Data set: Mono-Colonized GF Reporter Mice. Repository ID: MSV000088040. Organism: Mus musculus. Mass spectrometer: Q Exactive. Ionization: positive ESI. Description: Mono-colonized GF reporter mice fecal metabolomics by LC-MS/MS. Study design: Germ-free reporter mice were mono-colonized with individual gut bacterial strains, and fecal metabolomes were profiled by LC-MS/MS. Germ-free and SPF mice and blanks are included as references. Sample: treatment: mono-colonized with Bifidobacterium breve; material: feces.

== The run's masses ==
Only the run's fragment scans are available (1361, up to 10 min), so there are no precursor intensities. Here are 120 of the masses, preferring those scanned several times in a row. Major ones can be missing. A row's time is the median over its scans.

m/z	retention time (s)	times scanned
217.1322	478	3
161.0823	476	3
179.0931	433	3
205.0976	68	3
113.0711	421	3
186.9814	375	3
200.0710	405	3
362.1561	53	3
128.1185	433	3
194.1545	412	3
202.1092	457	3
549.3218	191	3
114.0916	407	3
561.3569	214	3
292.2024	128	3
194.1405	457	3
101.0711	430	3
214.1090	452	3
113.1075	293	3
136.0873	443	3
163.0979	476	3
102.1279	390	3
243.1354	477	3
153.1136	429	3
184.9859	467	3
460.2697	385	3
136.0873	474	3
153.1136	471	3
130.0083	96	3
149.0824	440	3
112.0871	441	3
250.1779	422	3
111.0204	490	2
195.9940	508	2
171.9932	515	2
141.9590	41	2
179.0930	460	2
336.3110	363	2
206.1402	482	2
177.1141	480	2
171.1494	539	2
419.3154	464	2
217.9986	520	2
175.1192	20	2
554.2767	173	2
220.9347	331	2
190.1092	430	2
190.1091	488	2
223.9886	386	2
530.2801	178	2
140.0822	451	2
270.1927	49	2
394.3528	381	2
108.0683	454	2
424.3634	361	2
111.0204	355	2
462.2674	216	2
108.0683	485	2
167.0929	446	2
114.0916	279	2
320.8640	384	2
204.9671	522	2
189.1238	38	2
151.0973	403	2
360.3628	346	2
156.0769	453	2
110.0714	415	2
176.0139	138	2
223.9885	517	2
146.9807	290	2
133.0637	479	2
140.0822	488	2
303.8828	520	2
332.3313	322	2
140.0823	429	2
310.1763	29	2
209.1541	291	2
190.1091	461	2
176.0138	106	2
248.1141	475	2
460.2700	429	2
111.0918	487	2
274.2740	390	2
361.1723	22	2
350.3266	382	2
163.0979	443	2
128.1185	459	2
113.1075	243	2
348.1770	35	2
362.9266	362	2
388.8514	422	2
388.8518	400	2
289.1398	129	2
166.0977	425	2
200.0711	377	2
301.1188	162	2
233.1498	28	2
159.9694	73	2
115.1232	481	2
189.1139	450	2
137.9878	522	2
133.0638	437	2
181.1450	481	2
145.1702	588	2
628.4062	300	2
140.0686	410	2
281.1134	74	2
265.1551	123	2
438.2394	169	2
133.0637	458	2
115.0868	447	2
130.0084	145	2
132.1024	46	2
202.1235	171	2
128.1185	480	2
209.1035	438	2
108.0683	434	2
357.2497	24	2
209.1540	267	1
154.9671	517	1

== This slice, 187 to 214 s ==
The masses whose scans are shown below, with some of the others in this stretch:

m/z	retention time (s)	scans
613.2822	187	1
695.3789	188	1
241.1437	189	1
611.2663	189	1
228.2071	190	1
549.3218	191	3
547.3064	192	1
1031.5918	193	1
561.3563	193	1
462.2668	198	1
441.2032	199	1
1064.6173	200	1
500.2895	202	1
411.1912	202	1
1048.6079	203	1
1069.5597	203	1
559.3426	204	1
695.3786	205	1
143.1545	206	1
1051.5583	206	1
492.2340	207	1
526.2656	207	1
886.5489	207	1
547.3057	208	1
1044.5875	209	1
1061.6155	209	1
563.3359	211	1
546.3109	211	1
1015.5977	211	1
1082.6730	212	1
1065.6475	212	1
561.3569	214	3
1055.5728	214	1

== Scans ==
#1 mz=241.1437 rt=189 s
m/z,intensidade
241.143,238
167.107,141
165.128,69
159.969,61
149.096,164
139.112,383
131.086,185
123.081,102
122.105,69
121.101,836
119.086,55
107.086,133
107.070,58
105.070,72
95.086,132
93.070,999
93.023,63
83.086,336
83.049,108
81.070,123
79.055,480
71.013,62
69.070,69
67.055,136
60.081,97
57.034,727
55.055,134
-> Composition C13H21O4+; not identified further.
Fragment ions: 55.055 = C4H7+; 57.034 = C3H5O+; 67.055 = C5H7+; 69.070 = C5H9+; 71.013 = C3H3O2+; 79.055 = C6H7+; 81.070 = C6H9+; 83.049 = C5H7O+; 83.086 = C6H11+; 93.070 = C7H9+; 95.086 = C7H11+; 105.070 = C8H9+; 107.070 = C4H11O3+; 107.086 = C8H11+; 119.086 = C9H11+; 121.101 = C9H13+; 123.081 = C8H11O+; 131.086 = C10H11+; 139.112 = C9H15O+; 149.096 = C10H13O+ loss of C3H8O3; 165.128 = C11H17O+ loss of C2H4O3; 167.107 = C10H15O2+ loss of C3H6O2; 241.143 = C13H21O4+ precursor

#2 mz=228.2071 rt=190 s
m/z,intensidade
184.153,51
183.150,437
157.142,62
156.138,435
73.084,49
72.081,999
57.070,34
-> Composition C12H26N3O+; not identified further.
Fragment ions: 72.081 = C4H10N+; 156.138 = C9H18NO+ loss of C3H8N2; 183.150 = C10H19N2O+ loss of C2H7N

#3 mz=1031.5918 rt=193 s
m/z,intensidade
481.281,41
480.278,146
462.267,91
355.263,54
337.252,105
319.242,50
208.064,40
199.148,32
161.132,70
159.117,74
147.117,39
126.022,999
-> Composition C52H91N2O14S2+; not identified further. Likely class: Steroids and steroid derivatives.
Fragment ions: 126.022 = C2H8NO3S+; 159.117 = C12H15+; 161.132 = C12H17+; 208.064 = C7H14NO4S+; 355.263 = C24H35O2+

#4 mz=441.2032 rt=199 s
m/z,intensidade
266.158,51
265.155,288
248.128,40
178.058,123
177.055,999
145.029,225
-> Neutral formula C24H28N2O6 ([M+H]+); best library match Diferuloyl putrescine, SMILES COc1cc(C=CC(=O)NCCCCNC(=O)C=Cc2ccc(O)c(OC)c2)ccc1O. Compound class: Benzenoids > Phenols.
Fragment ions: 145.029 = C9H5O2+; 177.055 = C10H9O3+ feruloyl acylium; 248.128 = C14H18NO3+ (piece *CCCCNC(=O)C=Cc1ccc(O)c(OC)c1); 265.155 = C14H21N2O3+ (piece *NCCCCNC(=O)C=Cc1ccc(O)c(OC)c1)

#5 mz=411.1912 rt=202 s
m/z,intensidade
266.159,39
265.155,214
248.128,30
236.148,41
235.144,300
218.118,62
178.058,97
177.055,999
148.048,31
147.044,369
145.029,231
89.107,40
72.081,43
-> [M+H]+ of C23H26N2O5, probably COc1cc(C=CC(=O)NCCCCNC(=O)C=Cc2ccc(O)cc2)ccc1O. Likely class: Cinnamic acids and derivatives.
Fragment ions: 72.081 = C4H10N+; 145.029 = C9H5O2+; 147.044 = C9H7O2+ coumaroyl acylium; 177.055 = C10H9O3+ feruloyl acylium; 218.118 = C13H16NO2+ (piece *CCCCNC(=O)C=Cc1ccc(O)cc1); 235.144 = C13H19N2O2+ (piece *NCCCCNC(=O)C=Cc1ccc(O)cc1); 265.155 = C14H21N2O3+
Chance of each structure for C23H26N2O5 [M+H]+: COc1cc(C=CC(=O)NCCCCNC(=O)C=Cc2ccc(O)cc2)ccc1O 72%; Coumaroyl feruloylputrescine, COc1cc(C=CC(=O)N(CCCCN)C(=O)C=Cc2ccc(O)cc2)ccc1O 4%; none of these 24%

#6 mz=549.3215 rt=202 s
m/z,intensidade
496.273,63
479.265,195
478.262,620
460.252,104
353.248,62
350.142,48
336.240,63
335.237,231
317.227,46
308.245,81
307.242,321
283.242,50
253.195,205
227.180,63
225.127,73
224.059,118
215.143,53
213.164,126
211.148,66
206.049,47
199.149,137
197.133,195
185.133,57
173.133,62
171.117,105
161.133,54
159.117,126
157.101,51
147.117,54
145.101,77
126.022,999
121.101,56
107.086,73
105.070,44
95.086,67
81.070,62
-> Likely formula C26H45NO8S ([M+NH4]+, ion C26H49N2O8S+). Likely class: Steroids and steroid derivatives.
Fragment ions: 81.070 = C6H9+; 95.086 = C7H11+; 105.070 = C8H9+; 107.086 = C8H11+; 121.101 = C9H13+; 126.022 = C2H8NO3S+; 145.101 = C11H13+; 147.117 = C11H15+; 157.101 = C12H13+; 159.117 = C12H15+; 161.133 = C12H17+; 171.117 = C13H15+; 173.133 = C13H17+; 185.133 = C14H17+; 197.133 = C15H17+; 199.149 = C15H19+; 206.049 = C7H12NO4S+; 211.148 = C16H19+; 213.164 = C16H21+; 215.143 = C15H19O+; 224.059 = C7H14NO5S+; 227.180 = C17H23+; 253.195 = C19H25+; 283.242 = C21H31+; 317.227 = C16H33N2O2S+; 460.252 = C26H38NO4S+; 478.262 = C26H40NO5S+; 496.273 = C26H42NO6S+ loss of 2 H2O + NH3
Chance of each structure for C26H45NO8S [M+NH4]+: CC(CC(O)C(=O)NCCS(=O)(=O)O)C1CCC2C3C(O)CC4CC(O)CCC4(C)C3CC(O)C12C 11%; CC(CC(O)C(=O)NCCS(=O)(=O)O)C1CC(O)C2C3C(O)CC4CC(O)CCC4(C)C3CCC12C 3%; none of these 86%

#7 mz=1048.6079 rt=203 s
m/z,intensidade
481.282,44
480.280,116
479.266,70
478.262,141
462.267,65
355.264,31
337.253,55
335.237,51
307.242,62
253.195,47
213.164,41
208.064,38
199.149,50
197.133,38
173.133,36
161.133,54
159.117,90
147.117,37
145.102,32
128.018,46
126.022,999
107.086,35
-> Fragments with one fitting formula: 161.133 C12H17+, 159.117 C12H15+.

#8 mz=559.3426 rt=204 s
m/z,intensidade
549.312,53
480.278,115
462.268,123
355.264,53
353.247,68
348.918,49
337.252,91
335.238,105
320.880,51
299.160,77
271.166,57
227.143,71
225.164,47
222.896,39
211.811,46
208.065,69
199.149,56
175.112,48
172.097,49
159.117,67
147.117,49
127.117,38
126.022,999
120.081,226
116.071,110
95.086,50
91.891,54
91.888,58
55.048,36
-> Best ion formula, uncertain: C28H51N2O7S+. Likely class: Steroids and steroid derivatives.
Fragment ions: 95.086 = C7H11+; 116.071 = C5H10NO2+; 120.081 = C8H10N+; 126.022 = C2H8NO3S+; 147.117 = C11H15+; 159.117 = C12H15+; 172.097 = C8H14NO3+; 175.112 = C12H15O+; 199.149 = C15H19+; 208.065 = C7H14NO4S+; 225.164 = C17H21+; 227.143 = C16H19O+; 271.166 = C13H23N2O4+; 299.160 = C14H23N2O5+; 335.238 = C16H35N2O3S+; 337.252 = C16H37N2O3S+; 353.247 = C16H37N2O4S+; 462.268 = C26H40NO4S+; 480.278 = C26H42NO5S+

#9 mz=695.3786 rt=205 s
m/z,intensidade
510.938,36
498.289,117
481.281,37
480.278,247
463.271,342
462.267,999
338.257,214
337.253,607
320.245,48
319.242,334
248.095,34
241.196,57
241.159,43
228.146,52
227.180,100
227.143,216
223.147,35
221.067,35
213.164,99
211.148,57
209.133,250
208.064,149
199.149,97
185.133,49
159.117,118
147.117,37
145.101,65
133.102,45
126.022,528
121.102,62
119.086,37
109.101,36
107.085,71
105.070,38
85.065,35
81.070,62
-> Tentatively CC(CCC(=O)NCCS(=O)(=O)O)C1CCC2C3C(O)CC4CC(OC5OC(CO)C(O)C(O)C5O)CCC4(C)C3CC(O)C12C or a related isomer (C32H55NO12S, [M+NH4]+).
Fragment ions: 81.070 = C6H9+; 107.085 = C8H11+; 121.102 = C9H13+; 126.022 = C2H8NO3S+; 133.102 = C10H13+; 145.101 = C11H13+; 159.117 = C12H15+; 185.133 = C14H17+; 199.149 = C15H19+; 208.064 = C7H14NO4S+; 211.148 = C16H19+; 213.164 = C16H21+; 227.143 = C16H19O+; 227.180 = C17H23+; 241.159 = C17H21O+; 241.196 = C18H25+; 498.289 = C26H44NO6S+
Chance of each structure for C32H55NO12S [M+NH4]+: CC(CCC(=O)NCCS(=O)(=O)O)C1CCC2C3C(O)CC4CC(OC5OC(CO)C(O)C(O)C5O)CCC4(C)C3CC(O)C12C 16%; none of these 84%

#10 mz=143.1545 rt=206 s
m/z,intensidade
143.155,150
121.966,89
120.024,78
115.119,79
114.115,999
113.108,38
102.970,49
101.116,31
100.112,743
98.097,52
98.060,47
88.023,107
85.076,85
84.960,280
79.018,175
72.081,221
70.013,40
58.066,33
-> Likely formula C8H18N2 ([M+H]+, ion C8H19N2+).
Fragment ions: 72.081 = C4H10N+ loss of C4H9N; 85.076 = C4H9N2+ loss of C4H10; 98.097 = C6H12N+ loss of C2H7N; 100.112 = C6H14N+ loss of C2H5N; 143.155 = C8H19N2+ precursor

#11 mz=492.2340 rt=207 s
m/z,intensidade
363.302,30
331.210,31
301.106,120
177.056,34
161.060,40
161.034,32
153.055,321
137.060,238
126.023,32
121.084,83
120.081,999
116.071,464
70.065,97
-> Likely formula C24H33N3O8 ([M+H]+, ion C24H34N3O8+). Likely class: Carboxylic acids and derivatives. This scan alone may not settle the call.
Fragment ions: 70.065 = C4H8N+; 116.071 = C5H10NO2+; 120.081 = C8H10N+; 137.060 = C8H9O2+; 153.055 = C8H9O3+; 161.060 = C10H9O2+; 301.106 = C17H17O5+

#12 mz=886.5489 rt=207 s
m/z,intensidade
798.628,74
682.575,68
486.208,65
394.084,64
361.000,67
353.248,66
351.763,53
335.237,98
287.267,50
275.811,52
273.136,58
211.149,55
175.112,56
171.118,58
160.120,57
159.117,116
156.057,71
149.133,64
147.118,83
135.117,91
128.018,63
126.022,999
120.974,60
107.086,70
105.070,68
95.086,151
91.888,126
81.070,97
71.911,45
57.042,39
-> Fragments with one fitting formula: 171.118 C13H15+, 159.117 C12H15+, 149.133 C11H17+, 147.118 C11H15+, 135.117 C10H15+, 107.086 C8H11+, 105.070 C8H9+, 95.086 C7H11+, 81.070 C6H9+.

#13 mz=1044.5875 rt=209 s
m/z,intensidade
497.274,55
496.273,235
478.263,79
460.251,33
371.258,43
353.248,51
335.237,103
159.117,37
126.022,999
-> Likely formula C26H43NO7S ([2M+NH4]+, ion C52H90N3O14S2+). Likely class: Steroids and steroid derivatives. Another ion of the same compound would help confirm this.
Fragment ions: 126.022 = C2H8NO3S+

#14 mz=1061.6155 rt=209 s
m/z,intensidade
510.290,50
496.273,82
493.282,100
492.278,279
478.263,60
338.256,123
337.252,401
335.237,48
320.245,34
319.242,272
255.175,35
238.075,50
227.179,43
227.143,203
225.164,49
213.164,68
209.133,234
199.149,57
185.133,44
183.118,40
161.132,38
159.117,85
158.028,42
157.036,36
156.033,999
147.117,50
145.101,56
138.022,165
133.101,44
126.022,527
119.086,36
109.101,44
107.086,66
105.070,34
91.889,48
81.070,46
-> Fragments with one fitting formula: 159.117 C12H15+, 147.117 C11H15+, 145.101 C11H13+, 107.086 C8H11+.

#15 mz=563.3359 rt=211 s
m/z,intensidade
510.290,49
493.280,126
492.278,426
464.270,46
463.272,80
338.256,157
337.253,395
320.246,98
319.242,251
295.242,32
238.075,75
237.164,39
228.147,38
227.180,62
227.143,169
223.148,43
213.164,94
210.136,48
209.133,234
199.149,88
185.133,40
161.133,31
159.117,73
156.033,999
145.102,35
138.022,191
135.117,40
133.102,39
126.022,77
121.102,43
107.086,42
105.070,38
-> [M+NH4]+ of C27H47NO8S, probably CC(CCC(=O)NC(CO)CS(=O)(=O)O)C1CCC2C3C(O)CC4CC(O)CCC4(C)C3CC(O)C12C. Likely class: Steroids and steroid derivatives.
Fragment ions: 107.086 = C8H11+; 121.102 = C9H13+; 126.022 = C2H8NO3S+; 135.117 = C10H15+; 138.022 = C3H8NO3S+; 156.033 = C3H10NO4S+; 159.117 = C12H15+; 199.149 = C15H19+; 213.164 = C16H21+; 227.143 = C16H19O+; 227.180 = C17H23+; 238.075 = C8H16NO5S+ (piece *C(C)CCC(=O)NC(CO)CS(=O)(=O)O); 463.272 = C23H43O7S+; 464.270 = C22H42NO7S+ loss of C5H9NO; 492.278 = C27H42NO5S+; 510.290 = C27H44NO6S+ loss of 2 H2O + NH3
Chance of each structure for C27H47NO8S [M+NH4]+: CC(CCC(=O)NC(CO)CS(=O)(=O)O)C1CCC2C3C(O)CC4CC(O)CCC4(C)C3CC(O)C12C 70%; none of these 30%

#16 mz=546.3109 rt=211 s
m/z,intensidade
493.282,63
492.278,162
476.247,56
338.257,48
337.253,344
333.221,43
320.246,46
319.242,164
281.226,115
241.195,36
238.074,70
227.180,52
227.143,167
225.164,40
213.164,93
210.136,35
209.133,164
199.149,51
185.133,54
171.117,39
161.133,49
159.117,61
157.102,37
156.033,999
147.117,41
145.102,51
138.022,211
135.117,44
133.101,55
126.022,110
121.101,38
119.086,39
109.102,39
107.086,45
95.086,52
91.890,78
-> Comes out with scan 15, and the two masses fit one molecule, C27H47NO8S, as [M+NH4]+ there and [M+H]+ here. Tentatively CC(CCC(=O)NC(CO)CS(=O)(=O)O)C1CCC2C3C(O)CC4CC(O)CCC4(C)C3CC(O)C12C or a related isomer (C27H47NO8S, [M+H]+). Likely class: Steroids and steroid derivatives.
Fragment ions: 95.086 = C7H11+; 107.086 = C8H11+; 126.022 = C2H8NO3S+; 133.101 = C10H13+; 135.117 = C10H15+; 138.022 = C3H8NO3S+; 145.102 = C11H13+; 147.117 = C11H15+; 156.033 = C3H10NO4S+; 159.117 = C12H15+; 161.133 = C12H17+; 185.133 = C14H17+; 199.149 = C15H19+; 209.133 = C16H17+; 213.164 = C16H21+; 227.143 = C16H19O+; 227.180 = C17H23+; 238.074 = C8H16NO5S+; 281.226 = C21H29+; 319.242 = C24H31+; 333.221 = C24H29O+; 337.253 = C24H33O+; 476.247 = C26H38NO5S+; 492.278 = C27H42NO5S+ loss of 3 H2O
Chance of each structure for C27H47NO8S [M+H]+: CC(CCC(=O)NC(CO)CS(=O)(=O)O)C1CCC2C3C(O)CC4CC(O)CCC4(C)C3CC(O)C12C 41%; none of these 59%

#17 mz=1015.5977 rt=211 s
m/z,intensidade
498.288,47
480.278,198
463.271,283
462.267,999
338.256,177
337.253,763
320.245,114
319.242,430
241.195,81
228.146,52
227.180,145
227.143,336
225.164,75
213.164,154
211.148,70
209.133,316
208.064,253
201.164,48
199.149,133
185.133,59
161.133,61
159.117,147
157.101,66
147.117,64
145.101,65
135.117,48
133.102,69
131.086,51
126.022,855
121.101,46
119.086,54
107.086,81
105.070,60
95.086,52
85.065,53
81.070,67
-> Fragments with one fitting formula: 161.133 C12H17+, 159.117 C12H15+, 157.101 C12H13+, 147.117 C11H15+, 145.101 C11H13+, 133.102 C10H13+, 131.086 C10H11+, 119.086 C9H11+, 107.086 C8H11+, 105.070 C8H9+, 95.086 C7H11+, 81.070 C6H9+.

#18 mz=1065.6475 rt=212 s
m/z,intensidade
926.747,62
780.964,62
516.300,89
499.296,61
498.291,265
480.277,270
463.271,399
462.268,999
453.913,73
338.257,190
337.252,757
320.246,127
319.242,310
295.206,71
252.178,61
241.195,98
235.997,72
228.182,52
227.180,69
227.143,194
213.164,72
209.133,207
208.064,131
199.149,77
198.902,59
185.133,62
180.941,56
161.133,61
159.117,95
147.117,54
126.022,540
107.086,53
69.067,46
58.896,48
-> Fragments with one fitting formula: 161.133 C12H17+, 159.117 C12H15+, 147.117 C11H15+, 107.086 C8H11+.

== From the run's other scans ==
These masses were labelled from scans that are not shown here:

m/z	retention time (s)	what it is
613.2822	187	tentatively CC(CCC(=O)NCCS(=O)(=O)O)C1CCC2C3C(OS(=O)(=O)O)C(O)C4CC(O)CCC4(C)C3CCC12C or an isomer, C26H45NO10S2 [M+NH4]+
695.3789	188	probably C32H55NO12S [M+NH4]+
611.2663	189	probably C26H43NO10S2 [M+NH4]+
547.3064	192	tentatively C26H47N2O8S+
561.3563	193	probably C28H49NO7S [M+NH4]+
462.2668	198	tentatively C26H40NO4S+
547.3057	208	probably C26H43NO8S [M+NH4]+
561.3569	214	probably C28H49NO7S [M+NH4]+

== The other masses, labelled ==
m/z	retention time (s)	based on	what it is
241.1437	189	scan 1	C13H21O4+
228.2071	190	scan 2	C12H26N3O+
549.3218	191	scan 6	probably C26H45NO8S [M+NH4]+
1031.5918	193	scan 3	C52H91N2O14S2+
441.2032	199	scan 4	putatively Diferuloyl putrescine, C24H28N2O6 [M+H]+
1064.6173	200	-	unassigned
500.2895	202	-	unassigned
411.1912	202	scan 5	likely COc1cc(C=CC(=O)NCCCCNC(=O)C=Cc2ccc(O)cc2)ccc1O, C23H26N2O5 [M+H]+
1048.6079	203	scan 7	unassigned
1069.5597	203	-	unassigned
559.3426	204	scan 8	tentatively C28H51N2O7S+
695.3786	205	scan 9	tentatively CC(CCC(=O)NCCS(=O)(=O)O)C1CCC2C3C(O)CC4CC(OC5OC(CO)C(O)C(O)C5O)CCC4(C)C3CC(O)C12C or an isomer, C32H55NO12S [M+NH4]+
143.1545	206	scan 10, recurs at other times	probably C8H18N2 [M+H]+ (perhaps background, or a peak's tail)
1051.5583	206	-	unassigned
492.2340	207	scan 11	probably C24H33N3O8 [M+H]+
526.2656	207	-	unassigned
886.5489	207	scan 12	unassigned
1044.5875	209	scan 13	probably C26H43NO7S [2M+NH4]+
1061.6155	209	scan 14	unassigned
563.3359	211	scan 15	likely CC(CCC(=O)NC(CO)CS(=O)(=O)O)C1CCC2C3C(O)CC4CC(O)CCC4(C)C3CC(O)C12C, C27H47NO8S [M+NH4]+
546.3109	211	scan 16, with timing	probably [M+H]+ of the molecule that gives 563.3359 (C27H47NO8S)
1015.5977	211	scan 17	unassigned
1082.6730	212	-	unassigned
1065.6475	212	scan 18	unassigned
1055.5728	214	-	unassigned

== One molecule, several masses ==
- At 211 s, 2 masses probably come from one molecule, likely CC(CCC(=O)NC(CO)CS(=O)(=O)O)C1CCC2C3C(O)CC4CC(O)CCC4(C)C3CC(O)C12C (C27H47NO8S): 563.3359 [M+NH4]+ and 546.3109 [M+H]+.